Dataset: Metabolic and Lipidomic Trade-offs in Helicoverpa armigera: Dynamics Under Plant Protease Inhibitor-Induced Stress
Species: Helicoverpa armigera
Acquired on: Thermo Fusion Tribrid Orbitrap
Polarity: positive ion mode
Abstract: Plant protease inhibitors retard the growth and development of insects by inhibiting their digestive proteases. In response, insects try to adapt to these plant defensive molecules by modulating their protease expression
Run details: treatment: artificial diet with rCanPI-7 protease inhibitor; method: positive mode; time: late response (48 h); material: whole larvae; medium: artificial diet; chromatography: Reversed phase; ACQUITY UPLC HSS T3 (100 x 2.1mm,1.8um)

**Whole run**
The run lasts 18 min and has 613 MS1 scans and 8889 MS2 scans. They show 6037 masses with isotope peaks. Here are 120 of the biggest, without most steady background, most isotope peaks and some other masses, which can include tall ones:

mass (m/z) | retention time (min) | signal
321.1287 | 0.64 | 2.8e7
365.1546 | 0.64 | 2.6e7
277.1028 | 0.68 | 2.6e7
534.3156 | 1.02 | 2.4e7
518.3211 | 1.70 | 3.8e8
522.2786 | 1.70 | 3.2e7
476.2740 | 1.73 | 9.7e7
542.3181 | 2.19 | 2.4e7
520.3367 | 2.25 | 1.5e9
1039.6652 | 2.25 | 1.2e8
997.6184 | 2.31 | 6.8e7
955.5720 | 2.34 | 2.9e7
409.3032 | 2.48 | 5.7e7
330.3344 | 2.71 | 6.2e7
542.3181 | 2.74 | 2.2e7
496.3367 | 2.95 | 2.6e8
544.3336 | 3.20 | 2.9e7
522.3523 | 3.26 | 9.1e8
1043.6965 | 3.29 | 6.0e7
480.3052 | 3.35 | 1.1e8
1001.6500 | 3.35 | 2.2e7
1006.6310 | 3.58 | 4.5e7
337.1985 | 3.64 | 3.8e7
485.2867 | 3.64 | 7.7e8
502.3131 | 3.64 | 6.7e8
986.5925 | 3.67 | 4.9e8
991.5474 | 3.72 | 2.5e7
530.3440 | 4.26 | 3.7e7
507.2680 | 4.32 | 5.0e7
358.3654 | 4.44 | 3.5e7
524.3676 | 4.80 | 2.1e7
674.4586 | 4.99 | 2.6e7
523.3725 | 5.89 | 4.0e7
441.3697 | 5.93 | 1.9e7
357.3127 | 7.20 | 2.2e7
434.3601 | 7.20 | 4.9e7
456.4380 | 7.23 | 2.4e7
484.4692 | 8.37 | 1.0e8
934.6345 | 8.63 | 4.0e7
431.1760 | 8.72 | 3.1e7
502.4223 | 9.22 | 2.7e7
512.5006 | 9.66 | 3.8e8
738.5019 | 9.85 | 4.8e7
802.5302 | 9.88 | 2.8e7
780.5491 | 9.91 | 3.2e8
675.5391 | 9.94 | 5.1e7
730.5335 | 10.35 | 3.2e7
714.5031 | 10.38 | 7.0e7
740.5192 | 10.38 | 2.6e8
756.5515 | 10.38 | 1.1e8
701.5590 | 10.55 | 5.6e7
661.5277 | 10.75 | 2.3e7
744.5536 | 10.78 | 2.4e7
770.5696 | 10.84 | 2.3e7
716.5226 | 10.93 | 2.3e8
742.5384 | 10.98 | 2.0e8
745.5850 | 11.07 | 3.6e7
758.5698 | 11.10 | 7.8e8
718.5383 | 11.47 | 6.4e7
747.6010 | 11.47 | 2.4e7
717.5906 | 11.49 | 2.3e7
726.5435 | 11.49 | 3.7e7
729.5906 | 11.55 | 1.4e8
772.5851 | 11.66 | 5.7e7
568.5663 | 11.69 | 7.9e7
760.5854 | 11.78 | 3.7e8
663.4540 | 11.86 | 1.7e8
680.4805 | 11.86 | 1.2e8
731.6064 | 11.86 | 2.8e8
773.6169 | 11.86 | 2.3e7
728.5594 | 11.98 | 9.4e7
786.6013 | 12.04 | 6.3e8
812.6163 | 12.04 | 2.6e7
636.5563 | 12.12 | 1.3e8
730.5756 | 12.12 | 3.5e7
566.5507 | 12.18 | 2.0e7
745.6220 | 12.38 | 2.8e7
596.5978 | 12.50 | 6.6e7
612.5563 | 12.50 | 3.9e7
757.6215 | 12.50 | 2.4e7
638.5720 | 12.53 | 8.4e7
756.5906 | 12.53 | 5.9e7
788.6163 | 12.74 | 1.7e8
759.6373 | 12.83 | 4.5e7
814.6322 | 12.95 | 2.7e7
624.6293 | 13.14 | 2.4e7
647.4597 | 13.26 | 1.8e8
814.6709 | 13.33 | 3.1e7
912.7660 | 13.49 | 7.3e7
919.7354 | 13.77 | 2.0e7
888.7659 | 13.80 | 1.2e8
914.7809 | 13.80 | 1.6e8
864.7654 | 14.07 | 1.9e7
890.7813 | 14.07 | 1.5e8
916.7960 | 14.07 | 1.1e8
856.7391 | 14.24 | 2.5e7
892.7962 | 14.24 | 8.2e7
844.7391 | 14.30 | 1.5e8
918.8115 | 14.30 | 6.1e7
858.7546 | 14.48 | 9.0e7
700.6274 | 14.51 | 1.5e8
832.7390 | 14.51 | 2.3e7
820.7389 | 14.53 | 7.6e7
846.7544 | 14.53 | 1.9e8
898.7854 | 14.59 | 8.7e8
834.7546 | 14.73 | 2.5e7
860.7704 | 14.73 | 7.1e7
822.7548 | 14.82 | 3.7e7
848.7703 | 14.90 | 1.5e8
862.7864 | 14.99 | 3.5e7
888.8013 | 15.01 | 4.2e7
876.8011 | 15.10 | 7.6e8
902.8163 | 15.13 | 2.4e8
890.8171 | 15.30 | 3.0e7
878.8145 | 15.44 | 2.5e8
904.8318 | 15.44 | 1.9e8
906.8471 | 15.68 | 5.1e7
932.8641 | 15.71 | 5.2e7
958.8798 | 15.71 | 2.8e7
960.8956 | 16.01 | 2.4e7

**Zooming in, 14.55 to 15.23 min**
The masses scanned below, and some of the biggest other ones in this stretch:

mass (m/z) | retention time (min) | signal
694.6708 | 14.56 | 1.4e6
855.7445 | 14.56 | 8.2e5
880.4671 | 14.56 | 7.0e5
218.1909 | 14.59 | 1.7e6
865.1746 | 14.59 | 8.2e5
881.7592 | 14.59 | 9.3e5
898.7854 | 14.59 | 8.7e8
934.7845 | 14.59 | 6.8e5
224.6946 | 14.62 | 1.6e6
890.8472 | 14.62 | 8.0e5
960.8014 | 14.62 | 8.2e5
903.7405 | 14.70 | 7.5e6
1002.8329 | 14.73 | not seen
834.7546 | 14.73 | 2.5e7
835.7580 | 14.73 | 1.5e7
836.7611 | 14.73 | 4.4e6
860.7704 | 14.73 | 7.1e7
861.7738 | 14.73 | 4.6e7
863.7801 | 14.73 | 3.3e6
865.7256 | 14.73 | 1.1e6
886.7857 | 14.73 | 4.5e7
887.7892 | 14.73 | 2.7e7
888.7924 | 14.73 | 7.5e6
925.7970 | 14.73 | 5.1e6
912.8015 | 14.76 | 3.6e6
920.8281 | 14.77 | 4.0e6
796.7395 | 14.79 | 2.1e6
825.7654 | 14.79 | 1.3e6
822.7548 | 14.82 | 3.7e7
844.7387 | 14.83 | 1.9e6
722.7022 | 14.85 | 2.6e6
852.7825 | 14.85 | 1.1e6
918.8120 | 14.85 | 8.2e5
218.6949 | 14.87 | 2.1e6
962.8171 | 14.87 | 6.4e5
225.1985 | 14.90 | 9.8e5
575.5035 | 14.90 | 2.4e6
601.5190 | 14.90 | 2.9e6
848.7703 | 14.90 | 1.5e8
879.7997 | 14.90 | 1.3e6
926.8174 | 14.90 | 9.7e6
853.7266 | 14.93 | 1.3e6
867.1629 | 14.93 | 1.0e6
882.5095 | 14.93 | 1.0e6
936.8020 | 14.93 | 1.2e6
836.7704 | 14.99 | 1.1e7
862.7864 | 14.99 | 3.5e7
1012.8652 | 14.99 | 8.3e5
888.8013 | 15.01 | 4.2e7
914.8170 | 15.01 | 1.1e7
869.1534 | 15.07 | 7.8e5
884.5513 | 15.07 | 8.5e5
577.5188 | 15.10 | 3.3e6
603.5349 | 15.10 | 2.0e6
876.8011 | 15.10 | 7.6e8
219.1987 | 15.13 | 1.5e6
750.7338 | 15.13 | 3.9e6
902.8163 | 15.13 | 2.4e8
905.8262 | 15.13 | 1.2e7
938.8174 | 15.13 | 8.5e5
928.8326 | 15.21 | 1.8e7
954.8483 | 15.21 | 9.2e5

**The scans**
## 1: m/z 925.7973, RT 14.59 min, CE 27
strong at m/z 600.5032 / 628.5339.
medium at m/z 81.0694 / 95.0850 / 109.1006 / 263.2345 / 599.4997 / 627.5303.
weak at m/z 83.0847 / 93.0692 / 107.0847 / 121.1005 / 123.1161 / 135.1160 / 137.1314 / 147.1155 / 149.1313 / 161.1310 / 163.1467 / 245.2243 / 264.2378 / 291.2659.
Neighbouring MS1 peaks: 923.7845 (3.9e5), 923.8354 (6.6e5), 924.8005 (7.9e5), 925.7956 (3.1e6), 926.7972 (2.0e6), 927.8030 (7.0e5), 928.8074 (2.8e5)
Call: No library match. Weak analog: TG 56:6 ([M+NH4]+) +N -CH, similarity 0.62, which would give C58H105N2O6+. No formula scored well. By mass alone: 161.1310 C12H17+, 147.1155 C11H15+, 137.1314 C10H17+, 135.1160 C10H15+, 123.1161 C9H15+, 121.1005 C9H13+, 109.1006 C8H13+, 107.0847 C8H11+, 95.0850 C7H11+, 81.0694 C6H9+.

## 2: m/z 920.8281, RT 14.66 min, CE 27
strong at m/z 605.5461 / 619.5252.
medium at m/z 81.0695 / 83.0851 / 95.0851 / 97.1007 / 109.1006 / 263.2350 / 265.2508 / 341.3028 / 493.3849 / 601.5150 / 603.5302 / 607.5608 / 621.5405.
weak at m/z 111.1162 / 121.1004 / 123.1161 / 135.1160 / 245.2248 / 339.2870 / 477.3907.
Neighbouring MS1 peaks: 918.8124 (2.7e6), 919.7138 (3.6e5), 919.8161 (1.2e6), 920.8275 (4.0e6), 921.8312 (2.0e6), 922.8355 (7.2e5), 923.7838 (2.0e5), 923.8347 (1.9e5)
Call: Tentative composition C57H110NO7+.
Annotated peaks:
621.5405 C39H73O5+
619.5252 C39H71O5+
607.5608 C39H75O4+
605.5461 C39H73O4+
603.5302 C39H71O4+
493.3849 C30H53O5+
477.3907 C30H53O4+
341.3028 C21H41O3+
339.2870 C21H39O3+
265.2508 C18H33O+
263.2350 C18H31O+
245.2248 C18H29+
135.1160 C10H15+
123.1161 C9H15+
121.1004 C9H13+
111.1162 C8H15+
109.1006 C8H13+
97.1007 C7H13+
95.0851 C7H11+
83.0851 C6H11+
81.0695 C6H9+

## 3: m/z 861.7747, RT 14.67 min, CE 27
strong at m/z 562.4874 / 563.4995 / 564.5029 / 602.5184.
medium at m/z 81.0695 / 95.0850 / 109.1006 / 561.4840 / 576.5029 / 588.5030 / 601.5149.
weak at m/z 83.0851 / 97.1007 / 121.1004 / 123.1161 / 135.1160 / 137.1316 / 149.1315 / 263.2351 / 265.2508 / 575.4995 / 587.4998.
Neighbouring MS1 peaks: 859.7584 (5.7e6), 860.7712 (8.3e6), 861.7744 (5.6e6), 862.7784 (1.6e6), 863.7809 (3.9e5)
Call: Composition C54H102NO6+; not identified further. What was isolated is the M+1 isotope of that ion.

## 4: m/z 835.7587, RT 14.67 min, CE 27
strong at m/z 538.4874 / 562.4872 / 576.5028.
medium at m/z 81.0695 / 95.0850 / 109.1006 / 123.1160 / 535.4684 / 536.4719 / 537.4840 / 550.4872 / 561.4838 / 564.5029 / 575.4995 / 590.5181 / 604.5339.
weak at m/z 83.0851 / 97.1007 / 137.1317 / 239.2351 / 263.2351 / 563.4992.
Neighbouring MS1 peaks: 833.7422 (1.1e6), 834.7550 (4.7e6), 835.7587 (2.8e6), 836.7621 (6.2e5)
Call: Composition C52H100NO6+; not identified further. What was isolated is the M+1 isotope of that ion.

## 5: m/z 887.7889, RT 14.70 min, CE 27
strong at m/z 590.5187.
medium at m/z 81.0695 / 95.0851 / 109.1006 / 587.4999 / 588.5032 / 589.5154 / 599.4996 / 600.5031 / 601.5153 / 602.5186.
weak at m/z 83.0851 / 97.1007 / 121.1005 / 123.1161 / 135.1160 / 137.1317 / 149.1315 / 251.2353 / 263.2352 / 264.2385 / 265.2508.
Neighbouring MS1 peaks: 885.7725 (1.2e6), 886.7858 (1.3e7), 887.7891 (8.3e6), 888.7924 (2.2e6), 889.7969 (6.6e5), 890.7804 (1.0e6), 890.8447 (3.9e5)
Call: Composition C56H104NO6+; not identified further. What was isolated is the M+1 isotope of that ion.

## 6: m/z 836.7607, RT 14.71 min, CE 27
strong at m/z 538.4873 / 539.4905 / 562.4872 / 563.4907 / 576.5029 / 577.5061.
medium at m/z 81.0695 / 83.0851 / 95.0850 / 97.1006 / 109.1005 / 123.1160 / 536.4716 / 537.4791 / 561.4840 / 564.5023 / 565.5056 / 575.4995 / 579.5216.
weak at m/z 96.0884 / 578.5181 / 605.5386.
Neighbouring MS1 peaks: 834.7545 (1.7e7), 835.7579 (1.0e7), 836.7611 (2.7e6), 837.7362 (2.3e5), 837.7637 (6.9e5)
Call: Composition C52H100NO6+; not identified further. (p = 0.92) Likely class: Glycerolipids. What was isolated is the M+2 isotope of that ion.

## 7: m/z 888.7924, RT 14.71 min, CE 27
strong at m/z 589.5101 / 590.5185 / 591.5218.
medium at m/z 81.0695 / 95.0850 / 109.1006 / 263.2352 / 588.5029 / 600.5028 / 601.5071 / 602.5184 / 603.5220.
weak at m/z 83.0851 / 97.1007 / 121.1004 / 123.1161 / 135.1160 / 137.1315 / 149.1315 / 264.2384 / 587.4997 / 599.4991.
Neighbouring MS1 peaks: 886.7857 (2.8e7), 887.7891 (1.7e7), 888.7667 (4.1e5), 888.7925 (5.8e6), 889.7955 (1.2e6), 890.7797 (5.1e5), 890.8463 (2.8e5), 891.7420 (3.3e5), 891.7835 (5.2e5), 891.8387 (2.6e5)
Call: Composition C56H104NO6+; not identified further. What was isolated is the M+2 isotope of that ion.

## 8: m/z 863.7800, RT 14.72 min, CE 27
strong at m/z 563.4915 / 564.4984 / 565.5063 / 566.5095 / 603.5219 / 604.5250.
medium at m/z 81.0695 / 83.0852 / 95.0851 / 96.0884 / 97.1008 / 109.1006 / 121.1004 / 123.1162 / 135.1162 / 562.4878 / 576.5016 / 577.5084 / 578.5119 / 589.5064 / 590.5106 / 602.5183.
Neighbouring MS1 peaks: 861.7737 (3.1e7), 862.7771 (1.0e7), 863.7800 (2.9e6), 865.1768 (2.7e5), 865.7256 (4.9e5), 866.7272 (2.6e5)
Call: Composition C53H103N2O6+; not identified further. This ion alone may not settle the call. (p = 0.94).
Annotated peaks:
604.5250 C38H70NO4+
603.5219 C38H69NO4+•
590.5106 C37H68NO4+
589.5064 C37H67NO4+•
578.5119 C36H68NO4+
577.5084 C32H69N2O6+
566.5095 C35H68NO4+
564.4984 C35H66NO4+
135.1162 C10H15+
123.1162 C9H15+
121.1004 C9H13+
109.1006 C8H13+
97.1008 C7H13+
95.0851 C7H11+
83.0852 C6H11+
81.0695 C6H9+

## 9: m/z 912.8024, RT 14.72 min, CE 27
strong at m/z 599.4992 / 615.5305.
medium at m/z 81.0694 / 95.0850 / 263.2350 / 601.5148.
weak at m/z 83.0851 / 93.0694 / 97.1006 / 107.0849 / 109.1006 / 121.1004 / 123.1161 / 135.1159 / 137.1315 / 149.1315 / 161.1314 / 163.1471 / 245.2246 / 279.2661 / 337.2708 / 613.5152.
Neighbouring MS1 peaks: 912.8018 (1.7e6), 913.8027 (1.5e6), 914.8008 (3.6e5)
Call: [M+NH4]+ of TG 55:5, C58H102O6 (rule-based lipid annotation).
Annotated peaks:
615.5305 C40H71O4+
613.5152 C40H69O4+
601.5148 C39H69O4+
599.4992 C39H67O4+
337.2708 C21H37O3+
279.2661 C19H35O+
263.2350 C18H31O+
245.2246 C18H29+
135.1159 C10H15+
123.1161 C9H15+
121.1004 C9H13+
109.1006 C8H13+
97.1006 C7H13+
95.0850 C7H11+
81.0694 C6H9+

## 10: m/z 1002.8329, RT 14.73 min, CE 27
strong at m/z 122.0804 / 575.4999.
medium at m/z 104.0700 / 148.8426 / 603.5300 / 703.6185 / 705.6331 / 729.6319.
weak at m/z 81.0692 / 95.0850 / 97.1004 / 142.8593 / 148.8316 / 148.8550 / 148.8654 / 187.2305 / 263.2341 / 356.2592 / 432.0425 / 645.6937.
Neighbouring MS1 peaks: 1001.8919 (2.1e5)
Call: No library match. No formula scored well. By mass alone: 122.0804 C4H12NO3+, 104.0700 C4H10NO2+, 97.1004 C7H13+, 95.0850 C7H11+, 81.0692 C6H9+.

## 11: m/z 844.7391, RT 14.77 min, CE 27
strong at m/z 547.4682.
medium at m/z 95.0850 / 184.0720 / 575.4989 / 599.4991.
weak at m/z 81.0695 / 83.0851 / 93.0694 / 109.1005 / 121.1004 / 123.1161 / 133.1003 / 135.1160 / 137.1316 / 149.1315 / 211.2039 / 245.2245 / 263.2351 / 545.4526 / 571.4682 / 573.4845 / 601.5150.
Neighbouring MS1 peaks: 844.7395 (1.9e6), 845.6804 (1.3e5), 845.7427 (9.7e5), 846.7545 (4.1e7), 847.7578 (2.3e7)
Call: Level 3: TG 50:4 | C53H94O6 | [M+NH4]+.
Annotated peaks:
601.5150 C39H69O4+
599.4991 C39H67O4+
575.4989 C37H67O4+
571.4682 C37H63O4+
547.4682 C35H63O4+
545.4526 C35H61O4+
263.2351 C18H31O+
123.1161 C9H15+
121.1004 C9H13+
109.1005 C8H13+
95.0850 C7H11+
81.0695 C6H9+

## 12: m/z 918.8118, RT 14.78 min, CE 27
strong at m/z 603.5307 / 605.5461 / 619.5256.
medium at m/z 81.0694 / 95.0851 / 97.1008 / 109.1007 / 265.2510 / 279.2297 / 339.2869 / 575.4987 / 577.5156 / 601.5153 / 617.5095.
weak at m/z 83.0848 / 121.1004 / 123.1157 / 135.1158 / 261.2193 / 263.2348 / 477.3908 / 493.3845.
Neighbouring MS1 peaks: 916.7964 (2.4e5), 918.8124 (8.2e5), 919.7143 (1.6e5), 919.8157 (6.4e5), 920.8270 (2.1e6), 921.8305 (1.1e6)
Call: C57H108NO7+; most likely C57H104O7 as [M+NH4]+. No structure assigned. (p = 0.97). Likely class: Glycerolipids.
Annotated peaks:
619.5256 C39H71O5+
617.5095 C39H69O5+
605.5461 C39H73O4+
603.5307 C39H71O4+
601.5153 C39H69O4+
577.5156 C37H69O4+
575.4987 C37H67O4+
493.3845 C30H53O5+
477.3908 C30H53O4+
339.2869 C21H39O3+
279.2297 C18H31O2+
265.2510 C18H33O+
263.2348 C18H31O+
261.2193 C18H29O+
135.1158 C10H15+
123.1157 C9H15+
121.1004 C9H13+
109.1007 C8H13+
97.1008 C7H13+
95.0851 C7H11+
83.0848 C6H11+
81.0694 C6H9+

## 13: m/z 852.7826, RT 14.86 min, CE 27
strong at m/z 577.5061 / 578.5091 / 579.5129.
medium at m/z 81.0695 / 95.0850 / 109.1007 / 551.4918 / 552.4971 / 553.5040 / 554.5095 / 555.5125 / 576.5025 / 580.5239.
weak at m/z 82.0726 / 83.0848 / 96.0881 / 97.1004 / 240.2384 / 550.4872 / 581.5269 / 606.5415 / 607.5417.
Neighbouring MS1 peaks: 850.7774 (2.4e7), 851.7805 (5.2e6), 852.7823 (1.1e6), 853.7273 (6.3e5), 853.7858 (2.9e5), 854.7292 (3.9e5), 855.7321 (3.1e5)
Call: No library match. No formula scored well. By mass alone: 109.1007 C8H13+, 97.1004 C7H13+, 95.0850 C7H11+, 83.0848 C6H11+, 81.0695 C6H9+.

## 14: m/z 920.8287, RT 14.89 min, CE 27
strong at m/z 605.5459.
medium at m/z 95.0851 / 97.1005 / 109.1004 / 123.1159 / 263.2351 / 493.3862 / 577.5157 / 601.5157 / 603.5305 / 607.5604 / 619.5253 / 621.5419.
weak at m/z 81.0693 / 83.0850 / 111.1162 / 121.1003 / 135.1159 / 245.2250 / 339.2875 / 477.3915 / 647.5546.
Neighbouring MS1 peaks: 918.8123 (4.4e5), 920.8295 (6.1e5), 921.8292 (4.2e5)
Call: Composition C57H110NO7+; not identified further. (p = 0.99). Likely class: Glycerolipids.
Annotated peaks:
647.5546 C41H75O5+
621.5419 C39H73O5+
619.5253 C39H71O5+
607.5604 C39H75O4+
605.5459 C39H73O4+
603.5305 C39H71O4+
577.5157 C37H69O4+
493.3862 C30H53O5+
477.3915 C30H53O4+
339.2875 C21H39O3+
263.2351 C18H31O+
245.2250 C18H29+
135.1159 C10H15+
123.1159 C9H15+
121.1003 C9H13+
111.1162 C8H15+
109.1004 C8H13+
97.1005 C7H13+
95.0851 C7H11+
83.0850 C6H11+
81.0693 C6H9+

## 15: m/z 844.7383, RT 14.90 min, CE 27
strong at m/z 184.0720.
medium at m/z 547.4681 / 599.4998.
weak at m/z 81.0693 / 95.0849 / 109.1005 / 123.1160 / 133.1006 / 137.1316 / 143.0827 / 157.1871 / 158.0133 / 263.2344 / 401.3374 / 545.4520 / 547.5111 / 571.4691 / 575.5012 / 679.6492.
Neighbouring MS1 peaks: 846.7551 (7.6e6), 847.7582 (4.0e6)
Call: Lipid: TG 50:4 (C53H94O6, [M+NH4]+).
Annotated peaks:
599.4998 C39H67O4+
575.5012 C37H67O4+
547.4681 C35H63O4+
263.2344 C18H31O+
95.0849 C7H11+
81.0693 C6H9+

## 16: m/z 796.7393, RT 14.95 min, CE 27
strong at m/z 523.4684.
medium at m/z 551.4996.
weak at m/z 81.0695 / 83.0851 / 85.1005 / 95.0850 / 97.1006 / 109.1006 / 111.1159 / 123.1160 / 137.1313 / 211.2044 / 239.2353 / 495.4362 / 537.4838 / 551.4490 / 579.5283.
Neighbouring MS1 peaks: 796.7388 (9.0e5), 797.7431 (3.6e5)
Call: [M+NH4]+ of TG 46:0, C49H94O6 (rule-based lipid annotation). Only the total of carbons and double bonds is known.
Annotated peaks:
551.4996 C35H67O4+
537.4838 C34H65O4+
523.4684 C33H63O4+
239.2353 C16H31O+
211.2044 C14H27O+
109.1006 C8H13+
95.0850 C7H11+

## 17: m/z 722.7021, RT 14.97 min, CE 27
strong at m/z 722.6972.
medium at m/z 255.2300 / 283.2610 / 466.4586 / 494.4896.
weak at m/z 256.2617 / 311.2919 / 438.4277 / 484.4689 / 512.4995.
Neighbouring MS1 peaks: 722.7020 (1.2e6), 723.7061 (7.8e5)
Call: Tentative composition C46H92NO4+. (p = 0.53).
Annotated peaks:
722.6972 precursor
494.4896 C32H64NO2+
484.4689 C30H62NO3+
466.4586 C30H60NO2+
438.4277 C28H56NO2+
311.2919 C20H39O2+
283.2610 C18H35O2+
255.2300 C16H31O2+

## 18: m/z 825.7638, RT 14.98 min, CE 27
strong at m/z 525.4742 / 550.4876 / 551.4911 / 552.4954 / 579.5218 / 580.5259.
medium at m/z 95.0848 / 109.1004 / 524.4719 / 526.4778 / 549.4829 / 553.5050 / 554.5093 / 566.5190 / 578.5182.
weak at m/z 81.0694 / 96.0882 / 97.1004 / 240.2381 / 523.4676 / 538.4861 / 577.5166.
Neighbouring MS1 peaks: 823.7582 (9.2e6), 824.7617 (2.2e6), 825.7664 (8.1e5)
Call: Composition C50H101N2O6+; not identified further. This ion alone may not settle the call. (p = 0.94).
Annotated peaks:
580.5259 C36H70NO4+
554.5093 C34H68NO4+
552.4954 C34H66NO4+
549.4829 C30H65N2O6+
526.4778 C32H64NO4+
523.4676 C33H63O4+
109.1004 C8H13+
97.1004 C7H13+
95.0848 C7H11+
81.0694 C6H9+

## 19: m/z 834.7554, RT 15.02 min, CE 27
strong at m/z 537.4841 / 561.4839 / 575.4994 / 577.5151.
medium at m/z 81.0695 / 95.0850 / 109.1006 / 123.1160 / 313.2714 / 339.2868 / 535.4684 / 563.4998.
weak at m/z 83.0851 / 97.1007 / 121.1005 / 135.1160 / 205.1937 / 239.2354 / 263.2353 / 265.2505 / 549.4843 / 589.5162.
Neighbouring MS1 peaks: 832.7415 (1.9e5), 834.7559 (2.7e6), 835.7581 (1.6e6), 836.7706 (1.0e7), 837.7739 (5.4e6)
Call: Lipid: TG 49:2 (C52H96O6, [M+NH4]+).
Annotated peaks:
589.5162 C38H69O4+
577.5151 C37H69O4+
575.4994 C37H67O4+
563.4998 C36H67O4+
561.4839 C36H65O4+
549.4843 C35H65O4+
537.4841 C34H65O4+
535.4684 C34H63O4+
339.2868 C21H39O3+
313.2714 C19H37O3+
265.2505 C18H33O+
263.2353 C18H31O+
239.2354 C16H31O+
205.1937 C15H25+
135.1160 C10H15+
123.1160 C9H15+
121.1005 C9H13+
109.1006 C8H13+
97.1007 C7H13+
95.0850 C7H11+
83.0851 C6H11+
81.0695 C6H9+

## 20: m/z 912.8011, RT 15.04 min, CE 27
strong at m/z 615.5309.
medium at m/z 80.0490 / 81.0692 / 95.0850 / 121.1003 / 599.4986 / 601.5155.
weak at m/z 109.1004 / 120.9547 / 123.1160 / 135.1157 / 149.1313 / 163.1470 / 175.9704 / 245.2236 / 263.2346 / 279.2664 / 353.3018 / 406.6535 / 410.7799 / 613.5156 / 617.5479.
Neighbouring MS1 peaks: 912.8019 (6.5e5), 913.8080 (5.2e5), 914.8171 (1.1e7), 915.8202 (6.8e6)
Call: Composition C58H106NO6+; not identified further. (p = 1.00). Likely class: Glycerolipids.
Annotated peaks:
617.5479 C40H73O4+
615.5309 C40H71O4+
613.5156 C40H69O4+
601.5155 C39H69O4+
599.4986 C39H67O4+
353.3018 C22H41O3+
279.2664 C19H35O+
263.2346 C18H31O+
149.1313 C11H17+
135.1157 C10H15+
123.1160 C9H15+
121.1003 C9H13+
109.1004 C8H13+
95.0850 C7H11+
81.0692 C6H9+

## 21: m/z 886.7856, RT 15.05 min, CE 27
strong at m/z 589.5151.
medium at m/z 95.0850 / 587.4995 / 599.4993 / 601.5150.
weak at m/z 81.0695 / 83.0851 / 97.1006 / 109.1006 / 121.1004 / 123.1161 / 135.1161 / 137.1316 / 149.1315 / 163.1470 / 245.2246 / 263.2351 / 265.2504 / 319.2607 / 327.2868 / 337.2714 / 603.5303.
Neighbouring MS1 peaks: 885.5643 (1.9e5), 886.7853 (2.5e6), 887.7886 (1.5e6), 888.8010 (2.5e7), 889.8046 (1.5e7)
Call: Lipid: TG 53:4 (C56H100O6, [M+NH4]+). Sum composition; the individual chains are not resolved.
Annotated peaks:
601.5150 C39H69O4+
599.4993 C39H67O4+
589.5151 C38H69O4+
587.4995 C38H67O4+
263.2351 C18H31O+
245.2246 C18H29+
135.1161 C10H15+
123.1161 C9H15+
121.1004 C9H13+
109.1006 C8H13+
97.1006 C7H13+
95.0850 C7H11+
83.0851 C6H11+
81.0695 C6H9+

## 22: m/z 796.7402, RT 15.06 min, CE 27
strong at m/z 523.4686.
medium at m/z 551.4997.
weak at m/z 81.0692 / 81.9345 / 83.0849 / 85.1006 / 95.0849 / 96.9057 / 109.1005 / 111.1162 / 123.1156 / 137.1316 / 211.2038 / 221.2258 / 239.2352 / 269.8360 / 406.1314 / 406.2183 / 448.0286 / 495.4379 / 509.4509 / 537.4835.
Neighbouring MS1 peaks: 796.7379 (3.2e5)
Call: triacylglycerol; TG 46:0; C49H94O6; [M+NH4]+.
Annotated peaks:
551.4997 C35H67O4+
537.4835 C34H65O4+
523.4686 C33H63O4+
239.2352 C16H31O+
211.2038 C14H27O+
109.1005 C8H13+
95.0849 C7H11+
83.0849 C6H11+

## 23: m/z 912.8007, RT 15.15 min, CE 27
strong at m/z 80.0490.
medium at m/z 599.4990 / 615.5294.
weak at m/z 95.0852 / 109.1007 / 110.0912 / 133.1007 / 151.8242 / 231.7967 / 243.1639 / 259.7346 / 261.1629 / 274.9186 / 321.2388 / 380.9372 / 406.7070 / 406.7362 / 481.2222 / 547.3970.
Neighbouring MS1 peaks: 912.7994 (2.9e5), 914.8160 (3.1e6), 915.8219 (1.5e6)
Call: Composition C58H106NO6+; not identified further. (p = 1.00). Likely class: Glycerolipids.
Annotated peaks:
615.5294 C40H71O4+
599.4990 C39H67O4+
95.0852 C7H11+

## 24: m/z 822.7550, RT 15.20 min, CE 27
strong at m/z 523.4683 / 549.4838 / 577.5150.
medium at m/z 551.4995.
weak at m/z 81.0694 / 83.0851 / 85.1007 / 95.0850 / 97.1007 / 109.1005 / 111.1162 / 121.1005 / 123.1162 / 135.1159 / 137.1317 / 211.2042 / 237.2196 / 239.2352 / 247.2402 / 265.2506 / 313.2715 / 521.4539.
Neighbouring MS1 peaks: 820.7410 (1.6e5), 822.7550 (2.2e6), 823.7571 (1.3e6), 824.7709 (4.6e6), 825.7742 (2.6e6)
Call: [M+NH4]+ of TG 48:1, C51H96O6 (rule-based lipid annotation).
Annotated peaks:
577.5150 C37H69O4+
551.4995 C35H67O4+
549.4838 C35H65O4+
523.4683 C33H63O4+
265.2506 C18H33O+
239.2352 C16H31O+
211.2042 C14H27O+
123.1162 C9H15+
109.1005 C8H13+
97.1007 C7H13+
95.0850 C7H11+
81.0694 C6H9+

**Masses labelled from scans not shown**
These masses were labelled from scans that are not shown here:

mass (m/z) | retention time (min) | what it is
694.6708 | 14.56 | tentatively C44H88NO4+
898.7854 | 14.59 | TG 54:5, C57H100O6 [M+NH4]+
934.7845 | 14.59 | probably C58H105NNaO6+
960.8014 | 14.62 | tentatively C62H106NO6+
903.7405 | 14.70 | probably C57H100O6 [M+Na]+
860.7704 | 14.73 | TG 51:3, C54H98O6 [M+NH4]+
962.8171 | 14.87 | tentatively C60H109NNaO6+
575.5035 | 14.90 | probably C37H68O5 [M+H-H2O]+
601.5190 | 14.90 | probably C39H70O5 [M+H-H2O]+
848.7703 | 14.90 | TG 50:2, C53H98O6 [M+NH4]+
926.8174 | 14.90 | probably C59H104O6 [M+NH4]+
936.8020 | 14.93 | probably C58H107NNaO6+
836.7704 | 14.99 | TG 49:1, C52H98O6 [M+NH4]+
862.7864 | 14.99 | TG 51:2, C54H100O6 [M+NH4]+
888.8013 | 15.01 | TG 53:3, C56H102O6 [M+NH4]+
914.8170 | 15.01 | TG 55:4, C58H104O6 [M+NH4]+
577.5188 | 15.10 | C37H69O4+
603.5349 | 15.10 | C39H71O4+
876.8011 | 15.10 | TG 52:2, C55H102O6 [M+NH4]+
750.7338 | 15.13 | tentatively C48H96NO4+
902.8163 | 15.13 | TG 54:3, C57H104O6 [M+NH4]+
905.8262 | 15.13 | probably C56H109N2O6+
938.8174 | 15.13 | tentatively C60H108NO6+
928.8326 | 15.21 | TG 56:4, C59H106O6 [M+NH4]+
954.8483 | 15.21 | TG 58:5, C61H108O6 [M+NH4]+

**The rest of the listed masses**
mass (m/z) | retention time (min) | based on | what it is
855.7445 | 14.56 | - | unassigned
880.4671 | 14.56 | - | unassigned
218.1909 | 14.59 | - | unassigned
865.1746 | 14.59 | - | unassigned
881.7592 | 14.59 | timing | probably [M+H]+ of the molecule that gives 898.7854 (TG 54:5)
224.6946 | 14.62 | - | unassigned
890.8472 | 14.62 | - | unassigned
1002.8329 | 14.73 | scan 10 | unassigned
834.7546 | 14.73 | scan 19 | TG 49:2, C52H96O6 [M+NH4]+
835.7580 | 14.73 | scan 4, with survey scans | probably an isotope peak of 834.7546
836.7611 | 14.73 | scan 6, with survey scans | probably an isotope peak of 834.7546
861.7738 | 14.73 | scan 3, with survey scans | probably an isotope peak of 860.7704
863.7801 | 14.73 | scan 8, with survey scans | probably an isotope peak of 860.7704, and not the ion that its scan alone suggests
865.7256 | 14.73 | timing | probably [M+Na]+ of the molecule that gives 860.7704 (TG 51:3)
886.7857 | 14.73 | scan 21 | TG 53:4, C56H100O6 [M+NH4]+
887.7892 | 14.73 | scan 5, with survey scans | probably an isotope peak of 886.7857
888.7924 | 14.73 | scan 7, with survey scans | probably an isotope peak of 886.7857
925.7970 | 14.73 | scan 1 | unassigned
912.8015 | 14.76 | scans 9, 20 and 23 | TG 55:5, C58H102O6 [M+NH4]+
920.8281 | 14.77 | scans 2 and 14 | tentatively C57H110NO7+
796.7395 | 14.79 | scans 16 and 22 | TG 46:0, C49H94O6 [M+NH4]+
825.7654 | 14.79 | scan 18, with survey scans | probably an isotope peak of 822.7548, and not the ion that its scan alone suggests
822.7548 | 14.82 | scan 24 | TG 48:1, C51H96O6 [M+NH4]+
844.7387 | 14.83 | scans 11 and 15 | TG 50:4, C53H94O6 [M+NH4]+
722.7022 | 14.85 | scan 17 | tentatively C46H92NO4+
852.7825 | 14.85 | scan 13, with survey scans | probably an isotope peak of 848.7703
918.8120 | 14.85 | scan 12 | probably C57H104O7 [M+NH4]+
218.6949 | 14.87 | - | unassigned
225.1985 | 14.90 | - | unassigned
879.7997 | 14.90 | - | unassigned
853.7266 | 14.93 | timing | probably [M+Na]+ of the molecule that gives 848.7703 (TG 50:2)
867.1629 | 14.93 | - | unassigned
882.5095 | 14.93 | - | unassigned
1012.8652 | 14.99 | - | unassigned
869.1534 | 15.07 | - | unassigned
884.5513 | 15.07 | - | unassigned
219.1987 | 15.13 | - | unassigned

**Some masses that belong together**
- At 14.59 min, 2 masses probably come from one molecule, TG 54:5 (C57H100O6): 898.7854 [M+NH4]+ and 881.7592 [M+H]+.
- At 14.73 min, 2 masses probably come from one molecule, TG 51:3 (C54H98O6): 860.7704 [M+NH4]+ and 865.7256 [M+Na]+.
- At 14.90 min, 2 masses probably come from one molecule, TG 50:2 (C53H98O6): 848.7703 [M+NH4]+ and 853.7266 [M+Na]+.